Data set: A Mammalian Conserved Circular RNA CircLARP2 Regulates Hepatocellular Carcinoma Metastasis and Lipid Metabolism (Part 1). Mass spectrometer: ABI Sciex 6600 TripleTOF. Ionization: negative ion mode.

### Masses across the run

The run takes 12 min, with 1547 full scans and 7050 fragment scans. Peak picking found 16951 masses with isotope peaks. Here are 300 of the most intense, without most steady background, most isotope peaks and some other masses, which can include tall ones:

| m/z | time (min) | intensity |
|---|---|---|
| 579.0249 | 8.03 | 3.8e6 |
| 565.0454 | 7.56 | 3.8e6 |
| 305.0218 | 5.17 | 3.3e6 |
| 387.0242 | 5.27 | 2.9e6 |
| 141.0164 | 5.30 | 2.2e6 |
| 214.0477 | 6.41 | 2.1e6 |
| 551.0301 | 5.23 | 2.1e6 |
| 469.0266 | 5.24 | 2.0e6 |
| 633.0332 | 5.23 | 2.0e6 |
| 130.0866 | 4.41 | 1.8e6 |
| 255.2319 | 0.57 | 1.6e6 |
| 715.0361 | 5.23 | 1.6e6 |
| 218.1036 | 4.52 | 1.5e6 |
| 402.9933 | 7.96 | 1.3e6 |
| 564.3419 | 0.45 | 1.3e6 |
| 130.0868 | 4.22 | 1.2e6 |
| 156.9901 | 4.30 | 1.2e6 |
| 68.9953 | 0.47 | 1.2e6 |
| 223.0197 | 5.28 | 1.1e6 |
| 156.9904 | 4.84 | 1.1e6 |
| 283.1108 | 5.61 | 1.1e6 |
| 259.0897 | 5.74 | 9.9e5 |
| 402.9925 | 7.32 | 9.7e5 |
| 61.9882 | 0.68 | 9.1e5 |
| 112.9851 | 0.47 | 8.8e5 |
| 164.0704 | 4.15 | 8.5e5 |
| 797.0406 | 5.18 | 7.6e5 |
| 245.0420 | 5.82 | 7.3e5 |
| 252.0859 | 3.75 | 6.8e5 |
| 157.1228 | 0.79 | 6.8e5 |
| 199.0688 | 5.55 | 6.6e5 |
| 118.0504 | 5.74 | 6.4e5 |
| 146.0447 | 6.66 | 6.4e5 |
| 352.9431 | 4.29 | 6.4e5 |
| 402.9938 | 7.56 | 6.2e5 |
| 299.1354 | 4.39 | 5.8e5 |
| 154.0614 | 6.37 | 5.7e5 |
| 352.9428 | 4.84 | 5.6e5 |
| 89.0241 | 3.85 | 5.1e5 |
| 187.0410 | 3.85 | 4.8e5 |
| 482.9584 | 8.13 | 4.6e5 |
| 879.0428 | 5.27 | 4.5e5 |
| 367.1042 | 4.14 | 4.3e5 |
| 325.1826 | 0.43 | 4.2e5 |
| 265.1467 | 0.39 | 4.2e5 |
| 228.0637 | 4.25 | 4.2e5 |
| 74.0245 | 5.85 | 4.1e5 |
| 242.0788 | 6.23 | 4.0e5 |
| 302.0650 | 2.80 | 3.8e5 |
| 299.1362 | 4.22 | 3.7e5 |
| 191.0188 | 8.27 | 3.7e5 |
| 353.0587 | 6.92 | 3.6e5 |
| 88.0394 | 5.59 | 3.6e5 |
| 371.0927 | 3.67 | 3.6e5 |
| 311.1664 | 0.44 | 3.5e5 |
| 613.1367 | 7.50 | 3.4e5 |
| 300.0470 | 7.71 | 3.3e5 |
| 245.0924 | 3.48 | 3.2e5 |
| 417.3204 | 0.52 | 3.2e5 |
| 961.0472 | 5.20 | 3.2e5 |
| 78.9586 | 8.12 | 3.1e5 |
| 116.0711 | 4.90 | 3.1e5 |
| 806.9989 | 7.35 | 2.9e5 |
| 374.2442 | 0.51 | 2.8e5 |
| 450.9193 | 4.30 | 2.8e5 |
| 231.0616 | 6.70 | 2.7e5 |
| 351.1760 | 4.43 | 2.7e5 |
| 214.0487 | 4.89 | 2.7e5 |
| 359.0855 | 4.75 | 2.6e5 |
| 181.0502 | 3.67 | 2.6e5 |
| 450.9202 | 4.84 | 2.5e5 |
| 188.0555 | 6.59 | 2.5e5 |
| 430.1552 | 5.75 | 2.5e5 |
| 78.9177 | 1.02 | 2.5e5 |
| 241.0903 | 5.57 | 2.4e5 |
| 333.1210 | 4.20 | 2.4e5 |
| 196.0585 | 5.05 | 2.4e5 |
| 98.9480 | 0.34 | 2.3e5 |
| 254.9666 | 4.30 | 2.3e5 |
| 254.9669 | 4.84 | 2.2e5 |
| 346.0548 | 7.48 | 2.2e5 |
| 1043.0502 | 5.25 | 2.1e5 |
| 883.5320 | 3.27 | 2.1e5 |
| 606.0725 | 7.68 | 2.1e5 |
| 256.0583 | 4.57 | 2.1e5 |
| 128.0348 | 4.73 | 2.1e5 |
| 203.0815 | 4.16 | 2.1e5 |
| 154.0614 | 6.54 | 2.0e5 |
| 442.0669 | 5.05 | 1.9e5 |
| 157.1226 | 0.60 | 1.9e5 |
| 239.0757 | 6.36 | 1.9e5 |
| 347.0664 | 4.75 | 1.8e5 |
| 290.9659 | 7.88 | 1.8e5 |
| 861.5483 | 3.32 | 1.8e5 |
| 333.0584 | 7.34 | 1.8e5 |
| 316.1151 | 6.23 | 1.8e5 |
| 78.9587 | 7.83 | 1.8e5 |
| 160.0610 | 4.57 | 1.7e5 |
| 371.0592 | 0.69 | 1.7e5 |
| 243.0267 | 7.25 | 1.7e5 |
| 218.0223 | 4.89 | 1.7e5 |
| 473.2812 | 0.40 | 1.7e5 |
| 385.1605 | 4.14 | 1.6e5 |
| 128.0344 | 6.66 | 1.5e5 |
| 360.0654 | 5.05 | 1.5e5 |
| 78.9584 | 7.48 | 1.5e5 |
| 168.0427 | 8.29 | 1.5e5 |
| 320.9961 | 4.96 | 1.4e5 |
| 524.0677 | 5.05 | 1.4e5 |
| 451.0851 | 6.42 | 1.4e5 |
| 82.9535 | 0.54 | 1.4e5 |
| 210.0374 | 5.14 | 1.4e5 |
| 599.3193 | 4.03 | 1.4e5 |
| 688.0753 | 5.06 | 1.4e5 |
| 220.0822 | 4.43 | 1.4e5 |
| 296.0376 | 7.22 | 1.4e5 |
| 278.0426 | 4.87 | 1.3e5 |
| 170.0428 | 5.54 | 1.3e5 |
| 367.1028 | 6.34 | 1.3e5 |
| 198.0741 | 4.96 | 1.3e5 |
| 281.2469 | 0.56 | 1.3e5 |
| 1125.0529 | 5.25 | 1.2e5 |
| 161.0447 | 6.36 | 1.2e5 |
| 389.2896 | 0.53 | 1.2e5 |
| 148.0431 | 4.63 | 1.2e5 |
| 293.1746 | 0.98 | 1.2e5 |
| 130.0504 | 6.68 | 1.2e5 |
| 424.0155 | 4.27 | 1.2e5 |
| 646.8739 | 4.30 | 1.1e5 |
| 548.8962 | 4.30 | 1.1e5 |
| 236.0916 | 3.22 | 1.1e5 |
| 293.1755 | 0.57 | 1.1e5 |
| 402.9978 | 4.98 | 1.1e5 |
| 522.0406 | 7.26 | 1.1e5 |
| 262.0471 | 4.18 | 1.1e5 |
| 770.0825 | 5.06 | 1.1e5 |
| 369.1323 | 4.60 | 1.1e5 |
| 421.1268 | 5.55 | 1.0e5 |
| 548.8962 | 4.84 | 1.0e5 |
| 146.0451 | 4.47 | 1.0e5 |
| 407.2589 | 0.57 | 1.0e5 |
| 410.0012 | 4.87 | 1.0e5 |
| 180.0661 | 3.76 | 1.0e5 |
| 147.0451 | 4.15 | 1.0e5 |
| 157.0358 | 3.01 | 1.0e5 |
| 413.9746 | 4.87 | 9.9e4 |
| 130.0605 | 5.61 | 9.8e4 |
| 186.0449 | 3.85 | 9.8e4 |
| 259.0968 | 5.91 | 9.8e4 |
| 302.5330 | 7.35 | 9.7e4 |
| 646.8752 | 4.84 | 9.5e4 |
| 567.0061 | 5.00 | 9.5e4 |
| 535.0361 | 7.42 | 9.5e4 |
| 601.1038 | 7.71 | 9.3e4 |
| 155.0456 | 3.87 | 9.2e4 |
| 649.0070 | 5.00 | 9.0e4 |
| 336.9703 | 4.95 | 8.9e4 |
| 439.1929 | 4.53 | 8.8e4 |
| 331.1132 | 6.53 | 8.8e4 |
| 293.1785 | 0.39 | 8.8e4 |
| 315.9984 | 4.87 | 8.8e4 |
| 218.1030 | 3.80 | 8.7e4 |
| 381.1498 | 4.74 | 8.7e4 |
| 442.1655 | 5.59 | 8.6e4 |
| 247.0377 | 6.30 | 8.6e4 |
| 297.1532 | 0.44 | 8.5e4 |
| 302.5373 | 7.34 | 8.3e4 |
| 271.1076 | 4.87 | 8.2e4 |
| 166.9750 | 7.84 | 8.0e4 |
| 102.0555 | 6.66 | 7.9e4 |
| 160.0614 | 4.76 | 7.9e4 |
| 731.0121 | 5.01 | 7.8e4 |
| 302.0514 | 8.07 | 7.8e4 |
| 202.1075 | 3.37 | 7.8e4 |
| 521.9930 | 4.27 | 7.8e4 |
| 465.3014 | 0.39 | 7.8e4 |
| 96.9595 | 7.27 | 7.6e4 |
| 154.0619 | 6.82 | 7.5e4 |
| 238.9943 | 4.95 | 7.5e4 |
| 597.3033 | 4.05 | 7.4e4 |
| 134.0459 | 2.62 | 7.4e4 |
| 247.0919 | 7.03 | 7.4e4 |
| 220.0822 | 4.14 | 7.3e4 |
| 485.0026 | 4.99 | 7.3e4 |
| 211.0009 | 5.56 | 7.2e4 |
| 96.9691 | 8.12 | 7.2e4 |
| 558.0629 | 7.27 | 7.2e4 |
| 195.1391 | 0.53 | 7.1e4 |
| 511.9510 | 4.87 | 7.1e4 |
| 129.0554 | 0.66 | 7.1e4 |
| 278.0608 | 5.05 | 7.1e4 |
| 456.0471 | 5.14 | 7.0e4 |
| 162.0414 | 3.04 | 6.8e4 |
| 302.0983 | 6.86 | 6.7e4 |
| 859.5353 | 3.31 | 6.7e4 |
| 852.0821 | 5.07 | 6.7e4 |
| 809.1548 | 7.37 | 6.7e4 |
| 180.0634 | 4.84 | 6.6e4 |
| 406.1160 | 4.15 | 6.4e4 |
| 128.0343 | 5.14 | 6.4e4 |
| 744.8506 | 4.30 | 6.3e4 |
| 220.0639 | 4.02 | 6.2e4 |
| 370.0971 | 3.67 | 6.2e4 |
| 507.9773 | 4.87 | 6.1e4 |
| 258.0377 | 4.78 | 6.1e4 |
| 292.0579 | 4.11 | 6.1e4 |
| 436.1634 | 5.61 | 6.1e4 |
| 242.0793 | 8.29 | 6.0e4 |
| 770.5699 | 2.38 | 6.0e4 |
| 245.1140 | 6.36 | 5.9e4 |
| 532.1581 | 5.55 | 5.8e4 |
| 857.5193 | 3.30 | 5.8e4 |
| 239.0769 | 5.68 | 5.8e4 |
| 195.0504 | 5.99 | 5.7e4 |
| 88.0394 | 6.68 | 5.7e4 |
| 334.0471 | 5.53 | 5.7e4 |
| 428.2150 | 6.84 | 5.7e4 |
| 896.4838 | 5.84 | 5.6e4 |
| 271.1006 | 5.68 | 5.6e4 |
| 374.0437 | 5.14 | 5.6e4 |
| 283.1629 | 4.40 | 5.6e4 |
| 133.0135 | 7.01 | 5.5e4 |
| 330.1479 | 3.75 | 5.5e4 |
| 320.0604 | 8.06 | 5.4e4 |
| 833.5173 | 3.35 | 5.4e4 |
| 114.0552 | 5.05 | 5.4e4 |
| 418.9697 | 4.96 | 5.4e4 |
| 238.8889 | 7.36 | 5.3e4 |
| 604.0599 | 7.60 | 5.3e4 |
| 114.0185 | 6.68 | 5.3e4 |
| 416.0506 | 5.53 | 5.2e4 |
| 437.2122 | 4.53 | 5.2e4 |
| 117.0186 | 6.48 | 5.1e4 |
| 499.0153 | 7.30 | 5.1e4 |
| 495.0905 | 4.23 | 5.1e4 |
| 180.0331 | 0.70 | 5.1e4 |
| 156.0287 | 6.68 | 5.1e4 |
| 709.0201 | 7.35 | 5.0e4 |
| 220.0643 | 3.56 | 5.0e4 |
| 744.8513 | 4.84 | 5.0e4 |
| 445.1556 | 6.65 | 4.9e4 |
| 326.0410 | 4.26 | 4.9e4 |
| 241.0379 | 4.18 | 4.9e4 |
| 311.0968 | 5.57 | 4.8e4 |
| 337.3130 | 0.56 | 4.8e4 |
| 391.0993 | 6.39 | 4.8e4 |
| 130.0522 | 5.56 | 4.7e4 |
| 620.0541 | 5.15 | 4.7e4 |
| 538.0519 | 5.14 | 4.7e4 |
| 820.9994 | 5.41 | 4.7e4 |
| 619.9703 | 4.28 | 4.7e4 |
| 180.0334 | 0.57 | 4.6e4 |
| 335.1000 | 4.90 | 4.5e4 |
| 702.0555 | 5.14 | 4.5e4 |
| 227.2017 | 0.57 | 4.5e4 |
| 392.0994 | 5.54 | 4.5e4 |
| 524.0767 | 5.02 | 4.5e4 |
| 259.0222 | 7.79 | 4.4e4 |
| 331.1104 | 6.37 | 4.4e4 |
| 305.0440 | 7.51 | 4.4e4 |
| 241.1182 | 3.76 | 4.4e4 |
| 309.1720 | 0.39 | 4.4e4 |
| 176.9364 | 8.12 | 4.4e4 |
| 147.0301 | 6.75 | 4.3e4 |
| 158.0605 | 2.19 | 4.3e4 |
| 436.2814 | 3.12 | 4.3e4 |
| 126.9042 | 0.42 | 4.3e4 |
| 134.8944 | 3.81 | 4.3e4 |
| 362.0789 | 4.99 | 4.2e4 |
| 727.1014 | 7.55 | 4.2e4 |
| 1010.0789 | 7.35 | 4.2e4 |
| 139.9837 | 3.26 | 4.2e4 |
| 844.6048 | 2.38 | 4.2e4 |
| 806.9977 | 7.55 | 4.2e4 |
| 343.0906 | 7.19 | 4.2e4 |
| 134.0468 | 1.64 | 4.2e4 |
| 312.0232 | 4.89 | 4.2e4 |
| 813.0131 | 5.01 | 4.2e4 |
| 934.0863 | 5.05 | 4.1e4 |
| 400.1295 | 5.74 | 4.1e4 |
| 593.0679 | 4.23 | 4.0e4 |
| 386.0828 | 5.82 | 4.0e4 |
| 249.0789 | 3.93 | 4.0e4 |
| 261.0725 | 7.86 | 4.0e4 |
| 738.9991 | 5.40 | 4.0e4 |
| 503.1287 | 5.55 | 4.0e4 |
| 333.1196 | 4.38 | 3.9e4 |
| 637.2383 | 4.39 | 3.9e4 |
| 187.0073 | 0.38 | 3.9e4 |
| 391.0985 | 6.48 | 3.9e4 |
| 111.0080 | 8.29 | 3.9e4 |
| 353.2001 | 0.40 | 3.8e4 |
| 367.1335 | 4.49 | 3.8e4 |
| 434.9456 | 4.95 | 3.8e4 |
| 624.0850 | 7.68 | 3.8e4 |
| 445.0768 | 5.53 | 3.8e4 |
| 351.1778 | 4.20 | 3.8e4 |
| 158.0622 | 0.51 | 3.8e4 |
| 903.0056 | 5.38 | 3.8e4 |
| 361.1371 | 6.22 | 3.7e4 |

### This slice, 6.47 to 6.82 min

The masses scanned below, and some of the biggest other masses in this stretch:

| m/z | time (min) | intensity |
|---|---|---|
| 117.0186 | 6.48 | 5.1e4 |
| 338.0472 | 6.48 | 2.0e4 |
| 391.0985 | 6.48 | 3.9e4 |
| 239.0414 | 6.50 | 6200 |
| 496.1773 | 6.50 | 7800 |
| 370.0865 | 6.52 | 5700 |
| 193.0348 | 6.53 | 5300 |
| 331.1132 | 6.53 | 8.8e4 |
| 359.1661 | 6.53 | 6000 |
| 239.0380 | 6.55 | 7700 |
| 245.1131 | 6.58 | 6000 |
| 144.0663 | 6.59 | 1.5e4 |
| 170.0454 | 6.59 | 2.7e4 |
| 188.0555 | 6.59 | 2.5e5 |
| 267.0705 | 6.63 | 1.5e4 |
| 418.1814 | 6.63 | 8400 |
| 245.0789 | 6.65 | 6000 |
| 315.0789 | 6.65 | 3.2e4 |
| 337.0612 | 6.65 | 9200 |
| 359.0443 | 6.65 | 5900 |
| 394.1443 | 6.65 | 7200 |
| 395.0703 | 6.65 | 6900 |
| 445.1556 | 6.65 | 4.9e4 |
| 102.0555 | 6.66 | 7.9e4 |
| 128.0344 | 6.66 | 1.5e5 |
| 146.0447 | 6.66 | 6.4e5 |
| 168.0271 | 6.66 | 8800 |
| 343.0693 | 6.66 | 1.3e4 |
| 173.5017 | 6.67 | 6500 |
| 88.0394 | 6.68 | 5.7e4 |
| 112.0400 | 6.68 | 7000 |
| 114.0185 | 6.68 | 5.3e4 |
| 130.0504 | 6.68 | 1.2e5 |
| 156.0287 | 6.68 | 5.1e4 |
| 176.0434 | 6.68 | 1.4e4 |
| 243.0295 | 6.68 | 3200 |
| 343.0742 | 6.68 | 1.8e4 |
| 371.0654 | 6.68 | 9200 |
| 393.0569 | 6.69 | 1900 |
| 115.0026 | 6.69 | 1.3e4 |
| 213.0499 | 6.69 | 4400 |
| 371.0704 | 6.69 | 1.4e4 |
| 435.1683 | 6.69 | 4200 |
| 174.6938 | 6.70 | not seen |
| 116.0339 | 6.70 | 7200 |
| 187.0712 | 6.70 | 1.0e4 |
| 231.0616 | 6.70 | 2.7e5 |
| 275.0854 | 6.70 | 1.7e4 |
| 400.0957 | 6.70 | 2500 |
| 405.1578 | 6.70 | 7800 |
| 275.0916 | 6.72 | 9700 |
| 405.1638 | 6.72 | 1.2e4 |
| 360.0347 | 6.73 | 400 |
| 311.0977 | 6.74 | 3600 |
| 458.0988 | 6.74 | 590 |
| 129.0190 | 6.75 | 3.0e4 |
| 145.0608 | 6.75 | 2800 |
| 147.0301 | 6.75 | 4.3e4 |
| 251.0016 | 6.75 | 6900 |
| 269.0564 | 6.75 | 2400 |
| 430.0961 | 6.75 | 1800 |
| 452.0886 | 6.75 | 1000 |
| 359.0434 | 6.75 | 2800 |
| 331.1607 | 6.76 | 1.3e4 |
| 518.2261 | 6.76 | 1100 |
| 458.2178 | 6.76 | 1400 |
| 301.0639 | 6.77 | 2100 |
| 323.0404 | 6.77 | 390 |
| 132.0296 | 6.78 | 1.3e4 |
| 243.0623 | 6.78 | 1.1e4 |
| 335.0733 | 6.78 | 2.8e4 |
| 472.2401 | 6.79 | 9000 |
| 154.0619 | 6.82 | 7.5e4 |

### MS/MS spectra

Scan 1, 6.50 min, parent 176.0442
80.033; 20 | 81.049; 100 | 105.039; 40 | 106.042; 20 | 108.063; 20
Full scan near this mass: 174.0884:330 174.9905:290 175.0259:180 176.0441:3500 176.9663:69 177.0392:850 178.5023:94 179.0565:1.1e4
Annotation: The ion is C6H7N3NaO2-. Another ion of the same compound would help confirm this. Some main peaks are unassigned, so the spectrum may be mixed.

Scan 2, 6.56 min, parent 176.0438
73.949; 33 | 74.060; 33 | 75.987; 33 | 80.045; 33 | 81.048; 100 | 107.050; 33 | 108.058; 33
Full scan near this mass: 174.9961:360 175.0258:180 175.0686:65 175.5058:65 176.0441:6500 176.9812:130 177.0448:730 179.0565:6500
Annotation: The ion is C6H7N3NaO2-. Another ion of the same compound would help confirm this. Some main peaks are unassigned, so the spectrum may be mixed.

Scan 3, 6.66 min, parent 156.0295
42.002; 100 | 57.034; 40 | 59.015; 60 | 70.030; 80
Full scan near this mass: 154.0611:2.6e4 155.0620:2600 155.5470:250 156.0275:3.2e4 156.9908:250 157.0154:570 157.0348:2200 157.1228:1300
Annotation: Ion C6H6NO4-, likely [M-H]- of C6H7NO4; structure open. Some main peaks are unassigned, so the spectrum may be mixed.

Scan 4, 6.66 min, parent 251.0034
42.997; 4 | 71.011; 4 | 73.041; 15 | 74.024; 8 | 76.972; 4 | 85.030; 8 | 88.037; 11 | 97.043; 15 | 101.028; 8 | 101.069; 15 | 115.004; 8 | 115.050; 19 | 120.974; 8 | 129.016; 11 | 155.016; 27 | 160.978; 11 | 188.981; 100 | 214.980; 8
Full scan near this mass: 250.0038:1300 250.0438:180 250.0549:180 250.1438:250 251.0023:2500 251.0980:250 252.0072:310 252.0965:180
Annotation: Low-mass fragments fit 115.004 C4H3O4-. No confident formula. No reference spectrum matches.

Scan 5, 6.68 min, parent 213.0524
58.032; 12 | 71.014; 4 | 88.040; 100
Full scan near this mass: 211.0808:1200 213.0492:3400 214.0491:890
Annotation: Low-mass fragments fit 88.040 C3H6NO2-. Formula candidates: C8H9N2O5-, score 0.46. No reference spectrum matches.

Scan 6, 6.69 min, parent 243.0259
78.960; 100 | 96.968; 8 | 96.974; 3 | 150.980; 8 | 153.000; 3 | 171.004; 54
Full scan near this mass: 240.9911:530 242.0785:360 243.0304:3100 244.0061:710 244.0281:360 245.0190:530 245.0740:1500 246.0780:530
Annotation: Ion C6H12O8P-, likely [M-H]- of C6H13O8P; structure open. This scan alone may not settle the call.
Fragment ions:
  150.980: C3H4O5P- (loss of C3H8O3)
  96.968: H2O4P-
  78.960: O3P-
Candidates for C6H13O8P [M-H]-, with the chance of each:
  23% Rhamnulose 1-phosphate, CC(O)C(O)C(O)C(=O)COP(=O)(O)O
  3% O=CCC(O)C(O)C(O)COP(=O)(O)O
  74% something else

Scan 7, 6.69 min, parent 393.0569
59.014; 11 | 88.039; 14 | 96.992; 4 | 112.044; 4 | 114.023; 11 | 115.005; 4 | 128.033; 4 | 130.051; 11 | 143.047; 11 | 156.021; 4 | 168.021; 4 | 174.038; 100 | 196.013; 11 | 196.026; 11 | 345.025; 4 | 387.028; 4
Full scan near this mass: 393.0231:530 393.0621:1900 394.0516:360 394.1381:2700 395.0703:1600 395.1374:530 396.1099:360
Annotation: Low-mass fragments fit 130.051 C5H8NO3-, 88.039 C3H6NO2-, 59.014 C2H3O2-. No confident formula. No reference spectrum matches.

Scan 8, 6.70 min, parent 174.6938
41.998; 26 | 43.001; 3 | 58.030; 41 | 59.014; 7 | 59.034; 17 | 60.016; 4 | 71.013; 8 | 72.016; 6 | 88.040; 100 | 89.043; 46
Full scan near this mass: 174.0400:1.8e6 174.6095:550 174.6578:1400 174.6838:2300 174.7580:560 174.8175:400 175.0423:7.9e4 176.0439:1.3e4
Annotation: No confident formula. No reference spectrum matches.

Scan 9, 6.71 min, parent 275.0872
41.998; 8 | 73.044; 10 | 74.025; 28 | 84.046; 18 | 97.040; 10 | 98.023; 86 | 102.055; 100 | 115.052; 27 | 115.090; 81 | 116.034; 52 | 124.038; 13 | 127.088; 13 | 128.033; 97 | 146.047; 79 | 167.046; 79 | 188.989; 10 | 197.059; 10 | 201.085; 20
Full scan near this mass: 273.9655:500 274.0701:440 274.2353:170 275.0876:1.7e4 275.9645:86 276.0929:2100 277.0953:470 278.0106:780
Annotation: The ion is C10H15N2O7-.

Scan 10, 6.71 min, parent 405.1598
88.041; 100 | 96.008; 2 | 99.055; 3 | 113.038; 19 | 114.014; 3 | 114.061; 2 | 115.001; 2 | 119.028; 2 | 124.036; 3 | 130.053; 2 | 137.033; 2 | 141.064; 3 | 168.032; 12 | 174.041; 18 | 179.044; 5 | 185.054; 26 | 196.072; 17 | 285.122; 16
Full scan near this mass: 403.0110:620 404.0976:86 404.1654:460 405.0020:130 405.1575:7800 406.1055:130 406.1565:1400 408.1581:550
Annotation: Ion C15H25N4O9-, likely [M-H]- of C15H26N4O9; structure open.
Fragment ions:
  196.072: C8H10N3O3-
  174.041: C6H8NO5-
  168.032: C7H6NO4-
  113.038: C9H5-
  88.041: C3H6NO2-
Candidates for C15H26N4O9 [M-H]-, with the chance of each:
  16% CC(=O)NC1C(NC(=O)CC(N)C(=O)NC(C)C(=O)O)OC(CO)C(O)C1O (in silico)
  84% something else

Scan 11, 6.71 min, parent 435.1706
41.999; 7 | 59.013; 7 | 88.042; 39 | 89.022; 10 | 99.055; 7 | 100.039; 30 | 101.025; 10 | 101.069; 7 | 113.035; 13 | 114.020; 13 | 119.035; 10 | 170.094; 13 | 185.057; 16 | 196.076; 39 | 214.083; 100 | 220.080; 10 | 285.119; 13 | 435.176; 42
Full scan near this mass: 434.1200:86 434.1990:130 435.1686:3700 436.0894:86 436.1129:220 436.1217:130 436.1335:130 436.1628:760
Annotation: Ion C16H27N4O10-, likely [M-H]- of C16H28N4O10; structure open. This scan alone may not settle the call.
Fragment ions:
  435.176: C16H27N4O10- (precursor)
  214.083: C8H12N3O4-
  196.076: C13H10NO-
  185.057: C7H9N2O4-
  170.094: C7H12N3O2-
  119.035: C4H7O4-
  114.020: C4H4NO3-
  113.035: C4H5N2O2-
  101.025: C4H5O3-
  99.055: C4H7N2O-
  59.013: C2H3O2-
  41.999: CNO-
Candidates for C16H28N4O10 [M-H]-, with the chance of each:
  10% CC(=O)NC1C(NC(=O)CC(N)C(=O)NC(C(=O)O)C(C)O)OC(CO)C(O)C1O (in silico)
  90% something else

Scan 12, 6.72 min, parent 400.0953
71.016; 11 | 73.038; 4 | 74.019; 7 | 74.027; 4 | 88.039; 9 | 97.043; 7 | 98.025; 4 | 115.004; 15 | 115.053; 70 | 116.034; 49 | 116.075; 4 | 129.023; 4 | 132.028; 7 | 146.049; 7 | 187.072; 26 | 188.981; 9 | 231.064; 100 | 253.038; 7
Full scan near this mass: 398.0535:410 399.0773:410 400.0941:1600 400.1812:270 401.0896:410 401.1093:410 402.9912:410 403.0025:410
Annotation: Low-mass fragments fit 115.004 C4H3O4-, 88.039 C3H6NO2-. No confident formula. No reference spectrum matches.

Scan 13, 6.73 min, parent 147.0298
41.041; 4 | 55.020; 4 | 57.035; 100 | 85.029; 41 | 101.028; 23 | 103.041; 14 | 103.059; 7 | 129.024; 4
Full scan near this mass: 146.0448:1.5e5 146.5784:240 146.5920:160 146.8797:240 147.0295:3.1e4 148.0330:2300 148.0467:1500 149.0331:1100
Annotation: The ion is C5H7O5-. This scan alone may not settle the call.
Fragment ions:
  103.041: C4H7O3- (loss of CO2)
  85.029: C4H5O2- (loss of CH2O3)
  57.035: C3H5O- (loss of C2H2O4)

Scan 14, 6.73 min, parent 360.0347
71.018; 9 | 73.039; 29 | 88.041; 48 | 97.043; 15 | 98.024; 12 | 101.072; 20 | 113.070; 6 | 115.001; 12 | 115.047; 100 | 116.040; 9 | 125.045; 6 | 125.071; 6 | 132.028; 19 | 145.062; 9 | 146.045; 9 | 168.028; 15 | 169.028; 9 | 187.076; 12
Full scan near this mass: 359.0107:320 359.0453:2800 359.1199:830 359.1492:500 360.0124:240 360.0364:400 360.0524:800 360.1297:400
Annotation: Low-mass fragments fit 101.072 C4H9N2O-, 88.041 C3H6NO2-, 73.039 C2H5N2O-. No confident formula. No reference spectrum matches. The spectrum may be mixed.

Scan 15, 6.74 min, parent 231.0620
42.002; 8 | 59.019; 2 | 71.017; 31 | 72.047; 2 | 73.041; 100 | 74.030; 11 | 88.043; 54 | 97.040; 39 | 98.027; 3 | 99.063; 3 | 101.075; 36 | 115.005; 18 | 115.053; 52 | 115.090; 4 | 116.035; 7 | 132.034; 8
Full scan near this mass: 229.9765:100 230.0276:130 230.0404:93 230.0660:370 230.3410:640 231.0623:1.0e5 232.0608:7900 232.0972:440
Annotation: Low-mass fragments fit 116.035 C4H6NO3-, 73.041 C2H5N2O-. No confident formula. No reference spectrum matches.

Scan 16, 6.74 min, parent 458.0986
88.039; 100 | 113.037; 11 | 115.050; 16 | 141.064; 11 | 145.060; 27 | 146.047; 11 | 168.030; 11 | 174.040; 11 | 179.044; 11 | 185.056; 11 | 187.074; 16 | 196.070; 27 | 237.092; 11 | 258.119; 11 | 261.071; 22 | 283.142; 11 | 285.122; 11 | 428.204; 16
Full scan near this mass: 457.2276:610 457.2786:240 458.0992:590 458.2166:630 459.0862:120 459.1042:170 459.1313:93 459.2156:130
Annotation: Low-mass fragments fit 115.050 C4H7N2O2-, 88.039 C3H6NO2-. Formula candidates: C16H20N5O9S-, score 0.08. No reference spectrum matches. The spectrum may be mixed.

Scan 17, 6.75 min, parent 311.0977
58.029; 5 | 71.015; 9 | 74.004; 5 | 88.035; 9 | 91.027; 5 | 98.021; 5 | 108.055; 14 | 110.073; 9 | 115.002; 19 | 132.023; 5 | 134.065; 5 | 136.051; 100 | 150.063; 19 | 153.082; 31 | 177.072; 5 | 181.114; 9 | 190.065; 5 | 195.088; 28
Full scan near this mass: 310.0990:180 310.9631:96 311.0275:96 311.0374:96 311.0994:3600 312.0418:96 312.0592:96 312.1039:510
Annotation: Low-mass fragments fit 115.002 C4H3O4-, 71.015 C3H3O2-. No confident formula. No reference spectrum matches.

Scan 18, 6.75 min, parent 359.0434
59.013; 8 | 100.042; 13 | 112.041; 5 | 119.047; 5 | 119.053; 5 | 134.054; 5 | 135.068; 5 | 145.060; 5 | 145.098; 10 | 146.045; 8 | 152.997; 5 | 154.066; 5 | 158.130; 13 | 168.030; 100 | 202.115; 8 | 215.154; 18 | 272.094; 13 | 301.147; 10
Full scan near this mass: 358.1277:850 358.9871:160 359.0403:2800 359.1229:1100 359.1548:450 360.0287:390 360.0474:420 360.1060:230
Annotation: Low-mass fragments fit 145.060 C5H9N2O3-, 112.041 C5H6NO2-, 59.013 C2H3O2-. No confident formula. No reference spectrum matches.

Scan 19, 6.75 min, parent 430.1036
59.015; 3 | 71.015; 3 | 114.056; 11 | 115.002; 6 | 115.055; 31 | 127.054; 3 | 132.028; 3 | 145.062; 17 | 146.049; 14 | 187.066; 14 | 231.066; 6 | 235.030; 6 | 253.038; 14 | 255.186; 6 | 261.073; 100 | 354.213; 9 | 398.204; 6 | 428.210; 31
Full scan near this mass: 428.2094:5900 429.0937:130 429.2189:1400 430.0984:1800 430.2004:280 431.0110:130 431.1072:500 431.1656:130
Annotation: Low-mass fragments fit 115.002 C4H3O4-, 114.056 C5H8NO2-. No confident formula. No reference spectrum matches.

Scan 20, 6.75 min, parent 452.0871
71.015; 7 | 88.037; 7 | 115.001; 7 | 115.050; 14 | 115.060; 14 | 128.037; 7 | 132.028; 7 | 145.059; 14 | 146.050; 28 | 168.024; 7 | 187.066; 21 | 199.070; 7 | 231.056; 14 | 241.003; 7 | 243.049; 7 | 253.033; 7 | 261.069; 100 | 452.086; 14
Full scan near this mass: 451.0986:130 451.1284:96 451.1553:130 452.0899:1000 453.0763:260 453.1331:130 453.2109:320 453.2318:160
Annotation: Low-mass fragments fit 115.050 C4H7N2O2-, 71.015 C3H3O2-. No confident formula. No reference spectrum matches.

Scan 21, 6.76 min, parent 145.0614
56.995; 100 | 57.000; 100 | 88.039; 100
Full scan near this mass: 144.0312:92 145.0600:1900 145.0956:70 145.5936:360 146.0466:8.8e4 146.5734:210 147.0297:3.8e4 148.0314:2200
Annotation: Ion C5H9N2O3-, likely [M-H]- of C5H10N2O3; structure open. Some main peaks are unassigned, so the spectrum may be mixed.

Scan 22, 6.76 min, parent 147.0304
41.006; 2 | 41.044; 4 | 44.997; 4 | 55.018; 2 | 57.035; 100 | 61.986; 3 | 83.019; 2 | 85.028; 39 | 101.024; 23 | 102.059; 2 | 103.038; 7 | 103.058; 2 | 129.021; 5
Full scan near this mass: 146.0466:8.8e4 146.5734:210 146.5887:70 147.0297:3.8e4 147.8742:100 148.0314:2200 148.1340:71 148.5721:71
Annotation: The ion is C5H7O5-. This scan alone may not settle the call.
Fragment ions:
  101.024: C4H5O3- (loss of CH2O2)
  57.035: C3H5O- (loss of C2H2O4)
  44.997: CHO2-

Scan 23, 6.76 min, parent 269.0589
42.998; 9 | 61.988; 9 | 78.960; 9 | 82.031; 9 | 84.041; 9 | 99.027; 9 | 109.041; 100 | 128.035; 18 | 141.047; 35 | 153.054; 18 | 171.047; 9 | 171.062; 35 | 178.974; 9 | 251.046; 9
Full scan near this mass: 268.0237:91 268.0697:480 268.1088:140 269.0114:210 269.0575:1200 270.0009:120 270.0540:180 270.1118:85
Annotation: Low-mass fragments fit 128.035 C5H6NO3-, 82.031 C4H4NO-. No confident formula. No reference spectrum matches.

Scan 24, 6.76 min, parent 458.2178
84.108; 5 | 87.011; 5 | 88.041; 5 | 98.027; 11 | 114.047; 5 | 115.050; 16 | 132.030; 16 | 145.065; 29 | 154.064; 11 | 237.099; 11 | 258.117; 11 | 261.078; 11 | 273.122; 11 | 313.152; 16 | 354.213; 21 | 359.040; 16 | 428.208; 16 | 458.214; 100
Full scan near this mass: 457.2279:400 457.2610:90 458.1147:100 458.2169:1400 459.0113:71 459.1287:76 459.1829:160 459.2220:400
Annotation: Mass differences fit CH2O to 428.208. Low-mass fragments fit 115.050 C4H7N2O2-, 88.041 C3H6NO2-. No confident formula. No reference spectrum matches.

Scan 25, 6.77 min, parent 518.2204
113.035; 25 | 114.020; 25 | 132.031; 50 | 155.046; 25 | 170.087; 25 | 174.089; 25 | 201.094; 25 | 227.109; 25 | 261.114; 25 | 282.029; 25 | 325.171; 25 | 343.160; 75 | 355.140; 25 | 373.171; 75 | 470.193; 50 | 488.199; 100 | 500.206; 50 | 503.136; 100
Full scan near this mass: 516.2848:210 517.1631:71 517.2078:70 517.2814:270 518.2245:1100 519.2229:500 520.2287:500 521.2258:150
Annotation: Low-mass fragments fit 114.020 C4H4NO3-. No confident formula. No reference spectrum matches.

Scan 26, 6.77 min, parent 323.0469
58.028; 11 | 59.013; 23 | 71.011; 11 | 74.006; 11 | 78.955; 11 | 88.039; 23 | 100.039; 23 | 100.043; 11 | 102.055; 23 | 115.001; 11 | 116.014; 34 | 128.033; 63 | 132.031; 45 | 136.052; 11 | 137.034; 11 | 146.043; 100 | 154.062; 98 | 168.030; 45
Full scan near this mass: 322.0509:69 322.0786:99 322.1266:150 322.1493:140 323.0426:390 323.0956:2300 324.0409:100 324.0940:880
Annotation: Low-mass fragments fit 102.055 C4H8NO2-, 88.039 C3H6NO2-, 59.013 C2H3O2-. No confident formula. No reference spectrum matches.

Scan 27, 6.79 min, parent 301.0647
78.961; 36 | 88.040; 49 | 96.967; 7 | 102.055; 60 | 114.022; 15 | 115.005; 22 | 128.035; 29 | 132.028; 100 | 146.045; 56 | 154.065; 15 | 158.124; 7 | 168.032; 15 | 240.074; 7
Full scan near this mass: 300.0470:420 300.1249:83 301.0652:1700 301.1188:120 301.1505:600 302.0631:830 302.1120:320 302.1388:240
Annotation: Ion C9H12F3N2O6-, likely [M+CF3COO]- of C7H12N2O4; structure open. Another ion of the same compound would help confirm this.
Fragment ions:
  146.045: C5H8NO4-
  114.022: CH5FNO4-
  102.055: C4H8NO2-
  88.040: C3H6NO2-

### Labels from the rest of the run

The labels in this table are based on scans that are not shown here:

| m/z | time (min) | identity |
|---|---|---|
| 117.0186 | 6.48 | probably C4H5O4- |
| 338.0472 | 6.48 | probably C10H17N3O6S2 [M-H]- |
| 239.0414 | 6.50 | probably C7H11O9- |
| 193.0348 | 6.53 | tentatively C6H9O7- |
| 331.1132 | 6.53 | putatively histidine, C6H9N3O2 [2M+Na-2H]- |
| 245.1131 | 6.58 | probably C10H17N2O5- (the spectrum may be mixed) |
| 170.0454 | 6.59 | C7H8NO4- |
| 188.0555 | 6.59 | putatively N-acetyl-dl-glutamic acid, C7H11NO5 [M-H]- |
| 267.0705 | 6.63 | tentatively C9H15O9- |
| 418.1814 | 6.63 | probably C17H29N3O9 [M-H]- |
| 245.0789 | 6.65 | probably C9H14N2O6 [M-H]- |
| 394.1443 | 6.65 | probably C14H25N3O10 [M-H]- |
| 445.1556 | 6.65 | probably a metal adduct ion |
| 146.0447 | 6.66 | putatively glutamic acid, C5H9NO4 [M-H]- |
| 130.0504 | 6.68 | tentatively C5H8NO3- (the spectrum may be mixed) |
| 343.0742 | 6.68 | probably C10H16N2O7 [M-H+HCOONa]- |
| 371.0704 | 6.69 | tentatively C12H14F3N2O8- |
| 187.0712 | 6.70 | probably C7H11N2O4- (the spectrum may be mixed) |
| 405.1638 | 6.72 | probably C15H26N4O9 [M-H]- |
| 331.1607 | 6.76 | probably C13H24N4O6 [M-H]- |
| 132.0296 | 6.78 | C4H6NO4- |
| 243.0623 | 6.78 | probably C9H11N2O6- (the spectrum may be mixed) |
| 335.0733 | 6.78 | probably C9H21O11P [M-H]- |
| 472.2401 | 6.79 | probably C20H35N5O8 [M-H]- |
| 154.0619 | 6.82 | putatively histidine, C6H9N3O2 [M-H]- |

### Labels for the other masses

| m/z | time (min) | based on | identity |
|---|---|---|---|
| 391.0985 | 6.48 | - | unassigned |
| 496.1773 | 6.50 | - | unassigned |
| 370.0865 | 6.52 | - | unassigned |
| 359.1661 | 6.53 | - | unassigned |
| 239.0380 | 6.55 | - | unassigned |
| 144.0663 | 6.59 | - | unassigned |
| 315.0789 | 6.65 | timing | probably [2M+Na-2H]- of the molecule that gives 146.0447 (putatively glutamic acid) |
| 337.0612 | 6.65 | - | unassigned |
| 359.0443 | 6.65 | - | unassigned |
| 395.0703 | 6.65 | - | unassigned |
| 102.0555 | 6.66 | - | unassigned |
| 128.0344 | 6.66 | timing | probably [M-H-H2O]- of the molecule that gives 146.0447 (putatively glutamic acid) |
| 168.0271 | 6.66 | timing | probably [M+Na-2H]- of the molecule that gives 146.0447 (putatively glutamic acid) |
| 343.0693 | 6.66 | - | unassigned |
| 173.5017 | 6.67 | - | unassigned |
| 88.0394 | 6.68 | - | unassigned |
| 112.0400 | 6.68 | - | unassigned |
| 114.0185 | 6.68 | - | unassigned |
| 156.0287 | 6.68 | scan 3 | probably C6H7NO4 [M-H]- (the spectrum may be mixed) |
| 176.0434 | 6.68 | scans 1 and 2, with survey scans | probably an isotope peak of 174.0401, and not the ion that its scan alone suggests |
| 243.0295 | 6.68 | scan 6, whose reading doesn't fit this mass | unassigned |
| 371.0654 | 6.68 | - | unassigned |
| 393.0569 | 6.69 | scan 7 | unassigned |
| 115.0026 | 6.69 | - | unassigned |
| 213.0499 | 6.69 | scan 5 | unassigned |
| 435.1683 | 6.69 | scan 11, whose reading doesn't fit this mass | unassigned |
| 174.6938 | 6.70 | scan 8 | unassigned |
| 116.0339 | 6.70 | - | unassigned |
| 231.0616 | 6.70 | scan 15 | unassigned |
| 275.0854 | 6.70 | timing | probably [M-H]- of the molecule that gives 343.0742 (C10H16N2O7) |
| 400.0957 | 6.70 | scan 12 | unassigned |
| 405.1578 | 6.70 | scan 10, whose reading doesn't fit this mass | unassigned |
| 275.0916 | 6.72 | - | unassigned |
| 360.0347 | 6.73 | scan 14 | unassigned |
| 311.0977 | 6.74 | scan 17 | unassigned |
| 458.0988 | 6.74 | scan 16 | unassigned |
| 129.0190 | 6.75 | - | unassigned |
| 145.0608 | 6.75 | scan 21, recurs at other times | probably C5H10N2O3 [M-H]- (the spectrum may be mixed) (perhaps background, or a peak's tail) |
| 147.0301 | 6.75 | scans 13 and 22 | probably C5H7O5- |
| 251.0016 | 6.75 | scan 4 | unassigned |
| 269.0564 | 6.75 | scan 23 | unassigned |
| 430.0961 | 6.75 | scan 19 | unassigned |
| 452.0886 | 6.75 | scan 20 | unassigned |
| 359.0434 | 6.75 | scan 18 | unassigned |
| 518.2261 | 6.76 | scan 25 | unassigned |
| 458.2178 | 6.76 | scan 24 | unassigned |
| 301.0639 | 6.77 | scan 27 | probably C7H12N2O4 [M+CF3COO]- |
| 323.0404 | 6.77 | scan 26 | unassigned |

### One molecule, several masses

- At 6.66 min, 4 masses probably come from one molecule, putatively glutamic acid (C5H9NO4): 146.0447 [M-H]-, 168.0271 [M+Na-2H]-, 128.0344 [M-H-H2O]- and 315.0789 [2M+Na-2H]-.
- At 6.68 min, 2 masses probably come from one molecule, C10H16N2O7: 343.0742 [M-H+HCOONa]- and 275.0854 [M-H]-.